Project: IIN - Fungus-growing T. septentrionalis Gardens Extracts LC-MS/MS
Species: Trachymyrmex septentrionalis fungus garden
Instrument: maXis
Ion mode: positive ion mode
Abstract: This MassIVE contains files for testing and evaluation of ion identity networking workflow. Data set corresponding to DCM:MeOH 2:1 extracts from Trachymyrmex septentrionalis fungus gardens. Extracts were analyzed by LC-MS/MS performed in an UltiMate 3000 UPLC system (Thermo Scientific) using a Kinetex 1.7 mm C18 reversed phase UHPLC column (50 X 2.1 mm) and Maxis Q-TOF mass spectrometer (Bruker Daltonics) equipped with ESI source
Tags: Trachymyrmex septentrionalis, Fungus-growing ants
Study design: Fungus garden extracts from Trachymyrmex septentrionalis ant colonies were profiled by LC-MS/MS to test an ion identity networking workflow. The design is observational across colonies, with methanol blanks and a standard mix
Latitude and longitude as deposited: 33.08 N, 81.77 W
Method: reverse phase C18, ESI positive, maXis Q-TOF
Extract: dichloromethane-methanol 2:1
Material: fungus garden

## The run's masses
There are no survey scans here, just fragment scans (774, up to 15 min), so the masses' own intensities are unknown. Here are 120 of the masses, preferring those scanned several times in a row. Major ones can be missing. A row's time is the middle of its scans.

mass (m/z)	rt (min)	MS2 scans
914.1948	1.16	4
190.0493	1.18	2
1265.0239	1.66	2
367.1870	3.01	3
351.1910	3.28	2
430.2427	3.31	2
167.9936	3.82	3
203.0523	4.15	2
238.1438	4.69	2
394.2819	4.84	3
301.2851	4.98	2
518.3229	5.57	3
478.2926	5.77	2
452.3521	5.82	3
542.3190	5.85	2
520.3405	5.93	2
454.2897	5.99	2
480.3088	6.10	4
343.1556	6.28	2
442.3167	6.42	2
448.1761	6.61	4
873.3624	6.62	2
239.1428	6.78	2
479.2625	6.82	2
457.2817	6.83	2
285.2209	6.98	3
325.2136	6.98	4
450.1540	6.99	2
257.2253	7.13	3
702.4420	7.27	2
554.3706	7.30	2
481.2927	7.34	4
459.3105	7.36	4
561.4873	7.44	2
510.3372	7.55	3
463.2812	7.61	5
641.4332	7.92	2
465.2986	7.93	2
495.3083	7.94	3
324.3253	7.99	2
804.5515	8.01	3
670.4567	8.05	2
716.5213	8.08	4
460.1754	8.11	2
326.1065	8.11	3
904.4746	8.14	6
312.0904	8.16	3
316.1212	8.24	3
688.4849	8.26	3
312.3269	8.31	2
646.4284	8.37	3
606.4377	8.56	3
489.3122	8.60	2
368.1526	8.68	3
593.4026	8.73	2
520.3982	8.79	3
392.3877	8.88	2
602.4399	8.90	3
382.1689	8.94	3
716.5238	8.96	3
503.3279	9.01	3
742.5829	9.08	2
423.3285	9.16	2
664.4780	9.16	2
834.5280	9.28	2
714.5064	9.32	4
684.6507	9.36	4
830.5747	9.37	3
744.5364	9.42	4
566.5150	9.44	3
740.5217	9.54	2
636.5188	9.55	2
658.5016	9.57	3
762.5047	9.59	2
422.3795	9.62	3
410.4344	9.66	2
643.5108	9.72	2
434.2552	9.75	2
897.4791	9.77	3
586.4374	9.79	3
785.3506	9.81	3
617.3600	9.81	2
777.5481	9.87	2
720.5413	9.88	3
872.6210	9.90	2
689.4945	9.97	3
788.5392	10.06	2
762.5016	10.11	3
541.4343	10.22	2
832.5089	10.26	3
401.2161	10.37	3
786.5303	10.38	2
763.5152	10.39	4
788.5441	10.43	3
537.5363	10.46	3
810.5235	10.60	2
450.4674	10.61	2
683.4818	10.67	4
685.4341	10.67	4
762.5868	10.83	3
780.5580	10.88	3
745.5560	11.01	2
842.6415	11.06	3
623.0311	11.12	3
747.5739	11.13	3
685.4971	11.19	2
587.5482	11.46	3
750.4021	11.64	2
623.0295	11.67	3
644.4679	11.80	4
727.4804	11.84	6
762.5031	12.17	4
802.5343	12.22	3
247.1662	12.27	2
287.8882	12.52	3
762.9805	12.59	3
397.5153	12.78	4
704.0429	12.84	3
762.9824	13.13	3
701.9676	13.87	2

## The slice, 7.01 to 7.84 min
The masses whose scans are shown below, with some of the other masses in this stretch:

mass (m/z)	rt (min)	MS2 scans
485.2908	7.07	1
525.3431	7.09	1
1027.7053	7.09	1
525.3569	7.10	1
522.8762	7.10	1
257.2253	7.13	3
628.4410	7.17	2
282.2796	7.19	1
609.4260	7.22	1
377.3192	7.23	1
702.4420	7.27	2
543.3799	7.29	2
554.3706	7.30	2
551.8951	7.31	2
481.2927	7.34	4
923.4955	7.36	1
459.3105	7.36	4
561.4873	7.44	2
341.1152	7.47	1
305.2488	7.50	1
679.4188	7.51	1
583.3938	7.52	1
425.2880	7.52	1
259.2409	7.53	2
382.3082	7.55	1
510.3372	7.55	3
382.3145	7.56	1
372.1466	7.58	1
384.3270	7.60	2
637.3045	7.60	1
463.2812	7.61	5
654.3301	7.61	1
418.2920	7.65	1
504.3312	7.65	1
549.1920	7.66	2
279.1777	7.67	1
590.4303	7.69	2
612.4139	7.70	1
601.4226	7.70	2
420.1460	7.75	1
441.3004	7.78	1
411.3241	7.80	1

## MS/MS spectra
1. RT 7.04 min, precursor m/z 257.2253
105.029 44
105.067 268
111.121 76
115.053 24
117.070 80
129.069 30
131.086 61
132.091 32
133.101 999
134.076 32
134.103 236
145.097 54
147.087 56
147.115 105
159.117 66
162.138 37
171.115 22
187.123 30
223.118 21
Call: Ion formula probably C19H29+. Possibly formed in the source.
Peak formulas, by exact mass:
- m/z 117.070 C9H9+
- m/z 131.086 C10H11+
- m/z 133.101 C10H13+
- m/z 147.115 C11H15+
- m/z 159.117 C12H15+ loss of C7H14

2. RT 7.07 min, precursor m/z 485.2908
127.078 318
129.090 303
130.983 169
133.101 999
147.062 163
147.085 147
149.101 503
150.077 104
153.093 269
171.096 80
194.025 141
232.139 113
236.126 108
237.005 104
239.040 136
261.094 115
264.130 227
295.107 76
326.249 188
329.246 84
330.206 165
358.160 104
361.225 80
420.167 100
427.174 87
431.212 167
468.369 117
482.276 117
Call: Ion formula probably C29H41O6+. This scan alone may not settle the call. Much of the strong signal is not assigned to this ion.

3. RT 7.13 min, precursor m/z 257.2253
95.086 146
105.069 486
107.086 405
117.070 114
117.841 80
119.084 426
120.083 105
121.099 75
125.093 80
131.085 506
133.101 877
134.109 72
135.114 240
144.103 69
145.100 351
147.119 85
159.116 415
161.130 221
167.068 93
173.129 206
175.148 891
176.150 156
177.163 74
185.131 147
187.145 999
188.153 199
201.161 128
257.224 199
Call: Composition C19H29+; not identified further.
Peak formulas, by exact mass:
- m/z 95.086 C7H11+
- m/z 105.069 C8H9+
- m/z 107.086 C8H11+
- m/z 117.070 C9H9+
- m/z 119.084 C9H11+
- m/z 131.085 C10H11+
- m/z 133.101 C10H13+
- m/z 145.100 C11H13+
- m/z 159.116 C12H15+ loss of C7H14
- m/z 175.148 C13H19+ loss of C6H10
- m/z 177.163 C13H21+ loss of C6H8
- m/z 185.131 C14H17+ loss of C5H12
- m/z 257.224 precursor

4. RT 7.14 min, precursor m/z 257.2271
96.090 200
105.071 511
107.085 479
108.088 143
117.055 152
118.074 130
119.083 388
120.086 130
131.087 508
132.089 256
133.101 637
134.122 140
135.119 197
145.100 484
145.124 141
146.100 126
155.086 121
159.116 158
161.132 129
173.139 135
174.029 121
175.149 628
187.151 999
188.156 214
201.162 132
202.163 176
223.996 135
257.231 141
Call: Ion formula probably C19H29+. Possibly formed in the source. Much of the strong signal is not assigned to this ion.

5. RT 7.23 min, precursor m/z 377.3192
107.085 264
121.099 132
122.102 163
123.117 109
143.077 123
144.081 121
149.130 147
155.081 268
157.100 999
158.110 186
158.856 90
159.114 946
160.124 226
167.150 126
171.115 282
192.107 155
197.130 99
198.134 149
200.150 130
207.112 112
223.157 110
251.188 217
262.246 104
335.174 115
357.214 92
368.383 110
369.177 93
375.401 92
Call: Ion formula probably C28H41+. Another ion of the same compound would help confirm this. Much of the strong signal is not assigned to this ion.

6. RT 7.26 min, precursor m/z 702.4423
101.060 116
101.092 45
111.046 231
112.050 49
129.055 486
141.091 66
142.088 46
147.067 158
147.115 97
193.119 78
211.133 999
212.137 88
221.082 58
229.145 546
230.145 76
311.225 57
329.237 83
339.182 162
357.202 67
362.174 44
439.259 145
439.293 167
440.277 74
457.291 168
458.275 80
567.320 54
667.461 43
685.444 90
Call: Ion formula probably C36H64NO12+.
Peak formulas, by exact mass:
- m/z 101.060 C5H9O2+
- m/z 129.055 C6H9O3+
- m/z 141.091 C8H13O2+
- m/z 147.115 C11H15+
- m/z 211.133 C12H19O3+
- m/z 221.082 C12H13O4+
- m/z 339.182 C18H27O6+
- m/z 362.174 C23H24NO3+
- m/z 458.275 C23H40NO8+

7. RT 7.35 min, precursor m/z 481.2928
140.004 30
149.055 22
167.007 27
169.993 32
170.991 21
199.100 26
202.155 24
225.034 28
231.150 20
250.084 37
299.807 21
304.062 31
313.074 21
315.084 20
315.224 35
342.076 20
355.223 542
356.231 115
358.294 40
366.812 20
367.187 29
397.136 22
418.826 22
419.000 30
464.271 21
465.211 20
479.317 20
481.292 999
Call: C28H42NaO5+; most likely C28H42O5 as [M+Na]+. No structure assigned. This scan alone may not settle the call.
Peak formulas, by exact mass:
- m/z 355.223 C21H32NaO3+
- m/z 367.187 C21H28NaO4+
- m/z 481.292 precursor
Structure candidates for C28H42O5 [M+Na]+, most likely first:
- 0.30 Chaxine B, CC(C)C(C)C=CC(C)C1CCC2C(=CC(=O)OC3(C)CCC(O)CC3=O)C(=O)CCC21C
- 0.03 CC(C)C(C)C=CC(C)C1CCC2C(=CC(=O)OC3CCC(C)(O)C(=O)C3)C(=O)CCC21C
- 0.67 not listed

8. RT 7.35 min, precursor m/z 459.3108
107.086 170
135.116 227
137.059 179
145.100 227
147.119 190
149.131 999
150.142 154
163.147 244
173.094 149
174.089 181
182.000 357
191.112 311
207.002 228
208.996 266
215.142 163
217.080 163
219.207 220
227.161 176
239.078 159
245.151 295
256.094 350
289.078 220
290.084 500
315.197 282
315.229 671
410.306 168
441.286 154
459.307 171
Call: Comes out with scan 7, and the two masses fit one molecule, C28H42O5, as [M+Na]+ there and [M+H]+ here. That would make the ion C28H43O5+.

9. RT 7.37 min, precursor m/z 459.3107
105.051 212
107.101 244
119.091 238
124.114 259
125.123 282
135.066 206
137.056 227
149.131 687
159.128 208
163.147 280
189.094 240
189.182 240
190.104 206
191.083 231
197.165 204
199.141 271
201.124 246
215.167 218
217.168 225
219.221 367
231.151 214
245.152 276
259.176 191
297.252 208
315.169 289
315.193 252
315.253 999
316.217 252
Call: Elutes with scan 7, and together they fit one molecule, C28H42O5, as [M+Na]+ there and [M+H]+ here. The ion is then C28H43O5+.

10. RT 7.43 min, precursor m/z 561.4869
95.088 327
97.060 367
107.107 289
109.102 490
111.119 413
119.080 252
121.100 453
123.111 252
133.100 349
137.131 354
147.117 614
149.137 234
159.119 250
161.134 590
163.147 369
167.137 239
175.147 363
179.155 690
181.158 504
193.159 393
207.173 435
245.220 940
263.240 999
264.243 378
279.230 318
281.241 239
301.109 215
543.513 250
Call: Ion formula probably C36H65O4+. Much of the strong signal is not assigned to this ion.

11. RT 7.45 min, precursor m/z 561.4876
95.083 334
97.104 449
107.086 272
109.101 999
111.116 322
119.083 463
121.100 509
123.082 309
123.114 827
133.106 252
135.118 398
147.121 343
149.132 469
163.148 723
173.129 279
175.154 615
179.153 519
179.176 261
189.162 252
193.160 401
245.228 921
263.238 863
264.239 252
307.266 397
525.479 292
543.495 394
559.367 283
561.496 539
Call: Small ions: 163.148 C12H19+, 149.132 C11H17+, 135.118 C10H15+, 123.082 C8H11O+, 111.116 C8H15+, 109.101 C8H13+, 107.086 C8H11+.

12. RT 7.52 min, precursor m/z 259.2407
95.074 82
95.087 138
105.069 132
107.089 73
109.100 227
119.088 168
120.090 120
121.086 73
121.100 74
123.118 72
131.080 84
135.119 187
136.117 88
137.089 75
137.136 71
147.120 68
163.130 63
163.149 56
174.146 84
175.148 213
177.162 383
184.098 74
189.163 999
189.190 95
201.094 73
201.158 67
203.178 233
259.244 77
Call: Composition C19H31+; not identified further.
Peak formulas, by exact mass:
- m/z 105.069 C8H9+
- m/z 109.100 C8H13+
- m/z 121.100 C9H13+
- m/z 163.149 C12H19+ loss of C7H12
- m/z 175.148 C13H19+ loss of C6H12
- m/z 189.163 C14H21+ loss of C5H10
- m/z 203.178 C15H23+ loss of C4H8
- m/z 259.244 precursor

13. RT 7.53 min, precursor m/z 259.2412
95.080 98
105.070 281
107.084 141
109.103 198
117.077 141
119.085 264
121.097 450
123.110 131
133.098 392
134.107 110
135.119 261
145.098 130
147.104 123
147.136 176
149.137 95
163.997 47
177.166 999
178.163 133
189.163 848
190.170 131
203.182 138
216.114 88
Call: Composition C19H31+; not identified further. This scan alone may not settle the call. Much of the strong signal is not assigned to this ion.

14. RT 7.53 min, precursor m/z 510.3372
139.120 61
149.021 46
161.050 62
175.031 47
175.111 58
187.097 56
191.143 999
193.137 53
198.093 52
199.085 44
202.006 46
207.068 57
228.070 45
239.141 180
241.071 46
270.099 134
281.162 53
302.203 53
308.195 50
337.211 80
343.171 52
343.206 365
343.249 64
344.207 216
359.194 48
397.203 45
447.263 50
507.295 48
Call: C35H44NO2+; most likely C35H40O2 as [M+NH4]+. No structure assigned. This scan alone may not settle the call.
Peak formulas, by exact mass:
- m/z 175.111 C12H15O+
- m/z 191.143 C13H19O+
- m/z 198.093 C13H12NO+
- m/z 239.141 C17H19O+
- m/z 343.171 C24H23O2+
- m/z 343.206 C25H27O+

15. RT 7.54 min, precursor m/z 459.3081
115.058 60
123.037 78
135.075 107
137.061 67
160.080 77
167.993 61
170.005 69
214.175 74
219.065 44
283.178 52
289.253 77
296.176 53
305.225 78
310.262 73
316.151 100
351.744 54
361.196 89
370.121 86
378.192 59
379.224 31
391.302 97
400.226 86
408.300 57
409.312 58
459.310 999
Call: Appears at about the same time as scan 7, and the two masses fit one molecule, C28H42O5, as [M+Na]+ there and [M+H]+ here. So this ion is probably C28H43O5+.

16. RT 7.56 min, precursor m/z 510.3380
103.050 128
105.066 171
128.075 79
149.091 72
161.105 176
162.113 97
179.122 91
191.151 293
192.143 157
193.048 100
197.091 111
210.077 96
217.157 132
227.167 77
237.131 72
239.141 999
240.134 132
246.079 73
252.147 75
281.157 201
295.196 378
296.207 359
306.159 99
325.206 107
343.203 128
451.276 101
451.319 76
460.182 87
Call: Ion formula probably C35H44NO2+. This scan alone may not settle the call. Much of the strong signal is not assigned to this ion.

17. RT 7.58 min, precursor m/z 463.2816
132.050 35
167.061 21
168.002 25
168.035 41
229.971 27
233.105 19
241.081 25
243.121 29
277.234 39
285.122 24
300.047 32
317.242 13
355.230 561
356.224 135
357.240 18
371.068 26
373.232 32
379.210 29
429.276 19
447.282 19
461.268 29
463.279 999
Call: Ion formula probably C28H40NaO4+. This scan alone may not settle the call.

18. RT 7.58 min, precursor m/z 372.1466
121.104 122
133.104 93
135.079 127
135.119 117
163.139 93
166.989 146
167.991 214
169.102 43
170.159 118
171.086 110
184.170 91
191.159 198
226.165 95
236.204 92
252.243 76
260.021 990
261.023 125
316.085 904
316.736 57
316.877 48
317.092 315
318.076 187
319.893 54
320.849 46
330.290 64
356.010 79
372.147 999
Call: C21H26NOS2+; most likely C21H25NOS2 as [M+H]+. No structure assigned. This scan alone may not settle the call.
Peak formulas, by exact mass:
- m/z 133.104 C7H17S+
- m/z 169.102 C13H13+
- m/z 260.021 C13H10NOS2+
- m/z 316.085 C17H18NOS2+ loss of C4H8
- m/z 372.147 precursor
Structure candidates for C21H25NOS2 [M+H]+, most likely first:
- 0.15 CC(C)(C)c1cc(Sc2nc3ccccc3s2)cc(C(C)(C)C)c1O (in silico)
- 0.03 CC(C)(C)c1cc(Sc2nc3ccccc3s2)c(O)c(C(C)(C)C)c1 (in silico)
- 0.82 not listed

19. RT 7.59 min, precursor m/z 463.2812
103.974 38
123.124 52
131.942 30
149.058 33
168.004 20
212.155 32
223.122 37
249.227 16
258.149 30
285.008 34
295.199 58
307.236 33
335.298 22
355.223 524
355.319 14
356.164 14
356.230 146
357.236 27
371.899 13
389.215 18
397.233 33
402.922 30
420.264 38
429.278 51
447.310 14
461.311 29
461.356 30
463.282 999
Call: Ion formula probably C28H40NaO4+. This scan alone may not settle the call.
Peak formulas, by exact mass:
- m/z 149.058 C7H10NaO2+
- m/z 355.223 C21H32NaO3+
- m/z 397.233 C23H34NaO4+ loss of C5H6
- m/z 463.282 precursor
Structure candidates for C28H40O4 [M+Na]+, most likely first:
- 0.26 Jiangxienone, CC(C)C(C)C=CC(C)C1CCC2C(=CC(=O)OC3(C)CCC=CC3=O)C(=O)CCC21C
- 0.74 not listed

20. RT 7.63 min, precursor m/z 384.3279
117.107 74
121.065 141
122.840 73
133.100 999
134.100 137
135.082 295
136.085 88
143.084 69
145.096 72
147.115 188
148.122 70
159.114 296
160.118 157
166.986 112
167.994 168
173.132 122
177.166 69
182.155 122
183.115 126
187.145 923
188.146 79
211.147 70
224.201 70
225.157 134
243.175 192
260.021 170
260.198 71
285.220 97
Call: Ion formula probably C26H42NO+. This scan alone may not settle the call. Much of the strong signal is not assigned to this ion.

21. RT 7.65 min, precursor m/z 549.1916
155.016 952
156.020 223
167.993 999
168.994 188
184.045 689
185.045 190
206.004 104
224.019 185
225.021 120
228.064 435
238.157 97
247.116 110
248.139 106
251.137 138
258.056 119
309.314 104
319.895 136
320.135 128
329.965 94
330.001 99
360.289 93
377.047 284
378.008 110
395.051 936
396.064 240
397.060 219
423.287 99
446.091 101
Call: C27H37N2O4S3+; most likely C27H36N2O4S3 as [M+H]+. No structure assigned.
Peak formulas, by exact mass:
- m/z 155.016 C7H7O2S+
- m/z 167.993 C7H6NS2+
- m/z 184.045 C5H14NO2S2+
- m/z 224.019 C10H10NOS2+
- m/z 225.021 C10H9O4S+
- m/z 228.064 C13H10NO3+
- m/z 238.157 C17H20N+
- m/z 320.135 C14H26NO3S2+
- m/z 377.047 C17H17N2O2S3+
- m/z 397.060 C18H21O4S3+
- m/z 446.091 C22H24NO3S3+

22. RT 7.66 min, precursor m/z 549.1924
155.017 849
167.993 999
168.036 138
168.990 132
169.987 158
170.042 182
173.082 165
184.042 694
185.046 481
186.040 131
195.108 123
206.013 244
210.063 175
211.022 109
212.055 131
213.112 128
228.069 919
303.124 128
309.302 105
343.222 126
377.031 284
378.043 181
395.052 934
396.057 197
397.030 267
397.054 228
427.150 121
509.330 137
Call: C27H37N2O4S3+; most likely C27H36N2O4S3 as [M+H]+. No structure assigned. This scan alone may not settle the call.
Peak formulas, by exact mass:
- m/z 155.017 C7H7O2S+
- m/z 167.993 C7H6NS2+
- m/z 168.990 C6H5N2S2+
- m/z 173.082 C8H13O4+
- m/z 184.042 C8H10NO2S+
- m/z 185.046 C9H13S2+
- m/z 186.040 C8H12NS2+
- m/z 210.063 C7H16NO2S2+
- m/z 211.022 C13H7OS+
- m/z 212.055 C10H14NS2+
- m/z 213.112 C11H17O4+
- m/z 228.069 C10H14NO3S+
- m/z 377.031 C18H17O3S3+
- m/z 395.052 C17H19N2O3S3+
- m/z 427.150 C23H27N2O2S2+

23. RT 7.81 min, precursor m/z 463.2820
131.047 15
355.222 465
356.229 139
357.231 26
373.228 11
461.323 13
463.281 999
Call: C28H40NaO4+; most likely C28H40O4 as [M+Na]+. No structure assigned.
Peak formulas, by exact mass:
- m/z 355.222 C21H32NaO3+
- m/z 463.281 precursor
Structure candidates for C28H40O4 [M+Na]+, most likely first:
- 0.48 Jiangxienone, CC(C)C(C)C=CC(C)C1CCC2C(=CC(=O)OC3(C)CCC=CC3=O)C(=O)CCC21C
- 0.52 not listed

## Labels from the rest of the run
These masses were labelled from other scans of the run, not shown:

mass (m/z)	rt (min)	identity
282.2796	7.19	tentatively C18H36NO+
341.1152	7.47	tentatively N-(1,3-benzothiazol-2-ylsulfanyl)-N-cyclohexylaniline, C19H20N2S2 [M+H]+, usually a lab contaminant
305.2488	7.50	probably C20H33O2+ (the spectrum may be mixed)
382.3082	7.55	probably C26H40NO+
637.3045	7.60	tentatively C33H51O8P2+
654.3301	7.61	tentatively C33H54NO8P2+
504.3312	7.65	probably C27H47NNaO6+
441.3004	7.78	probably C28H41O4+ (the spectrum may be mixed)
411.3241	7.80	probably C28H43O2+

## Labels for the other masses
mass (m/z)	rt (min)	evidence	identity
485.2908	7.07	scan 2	tentatively C29H41O6+ (the spectrum may be mixed)
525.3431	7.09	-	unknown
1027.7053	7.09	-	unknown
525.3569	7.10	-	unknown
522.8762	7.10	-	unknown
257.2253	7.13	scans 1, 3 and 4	tentatively C19H29+
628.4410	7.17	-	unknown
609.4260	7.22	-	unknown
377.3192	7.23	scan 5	tentatively C28H41+ (the spectrum may be mixed)
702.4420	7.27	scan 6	tentatively C36H64NO12+
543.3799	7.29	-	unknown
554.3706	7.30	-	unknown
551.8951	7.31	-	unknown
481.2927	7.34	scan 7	probably C28H42O5 [M+Na]+
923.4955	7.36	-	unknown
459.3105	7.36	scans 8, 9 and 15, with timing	probably [M+H]+ of the molecule that gives 481.2927 (C28H42O5)
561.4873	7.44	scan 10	tentatively C36H65O4+ (the spectrum may be mixed)
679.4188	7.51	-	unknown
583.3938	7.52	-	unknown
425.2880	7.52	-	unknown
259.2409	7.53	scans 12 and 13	C19H31+
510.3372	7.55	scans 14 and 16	probably C35H40O2 [M+NH4]+
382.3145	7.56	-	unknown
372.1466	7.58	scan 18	probably C21H25NOS2 [M+H]+
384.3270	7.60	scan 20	tentatively C26H42NO+ (the spectrum may be mixed)
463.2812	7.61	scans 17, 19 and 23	probably C28H40O4 [M+Na]+
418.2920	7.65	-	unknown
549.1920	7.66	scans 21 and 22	probably C27H36N2O4S3 [M+H]+
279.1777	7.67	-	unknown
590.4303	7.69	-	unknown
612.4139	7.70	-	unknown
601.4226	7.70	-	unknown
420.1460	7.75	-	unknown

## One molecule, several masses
- At 7.34 min, 2 masses probably come from one molecule, C28H42O5: 481.2927 [M+Na]+ and 459.3105 [M+H]+.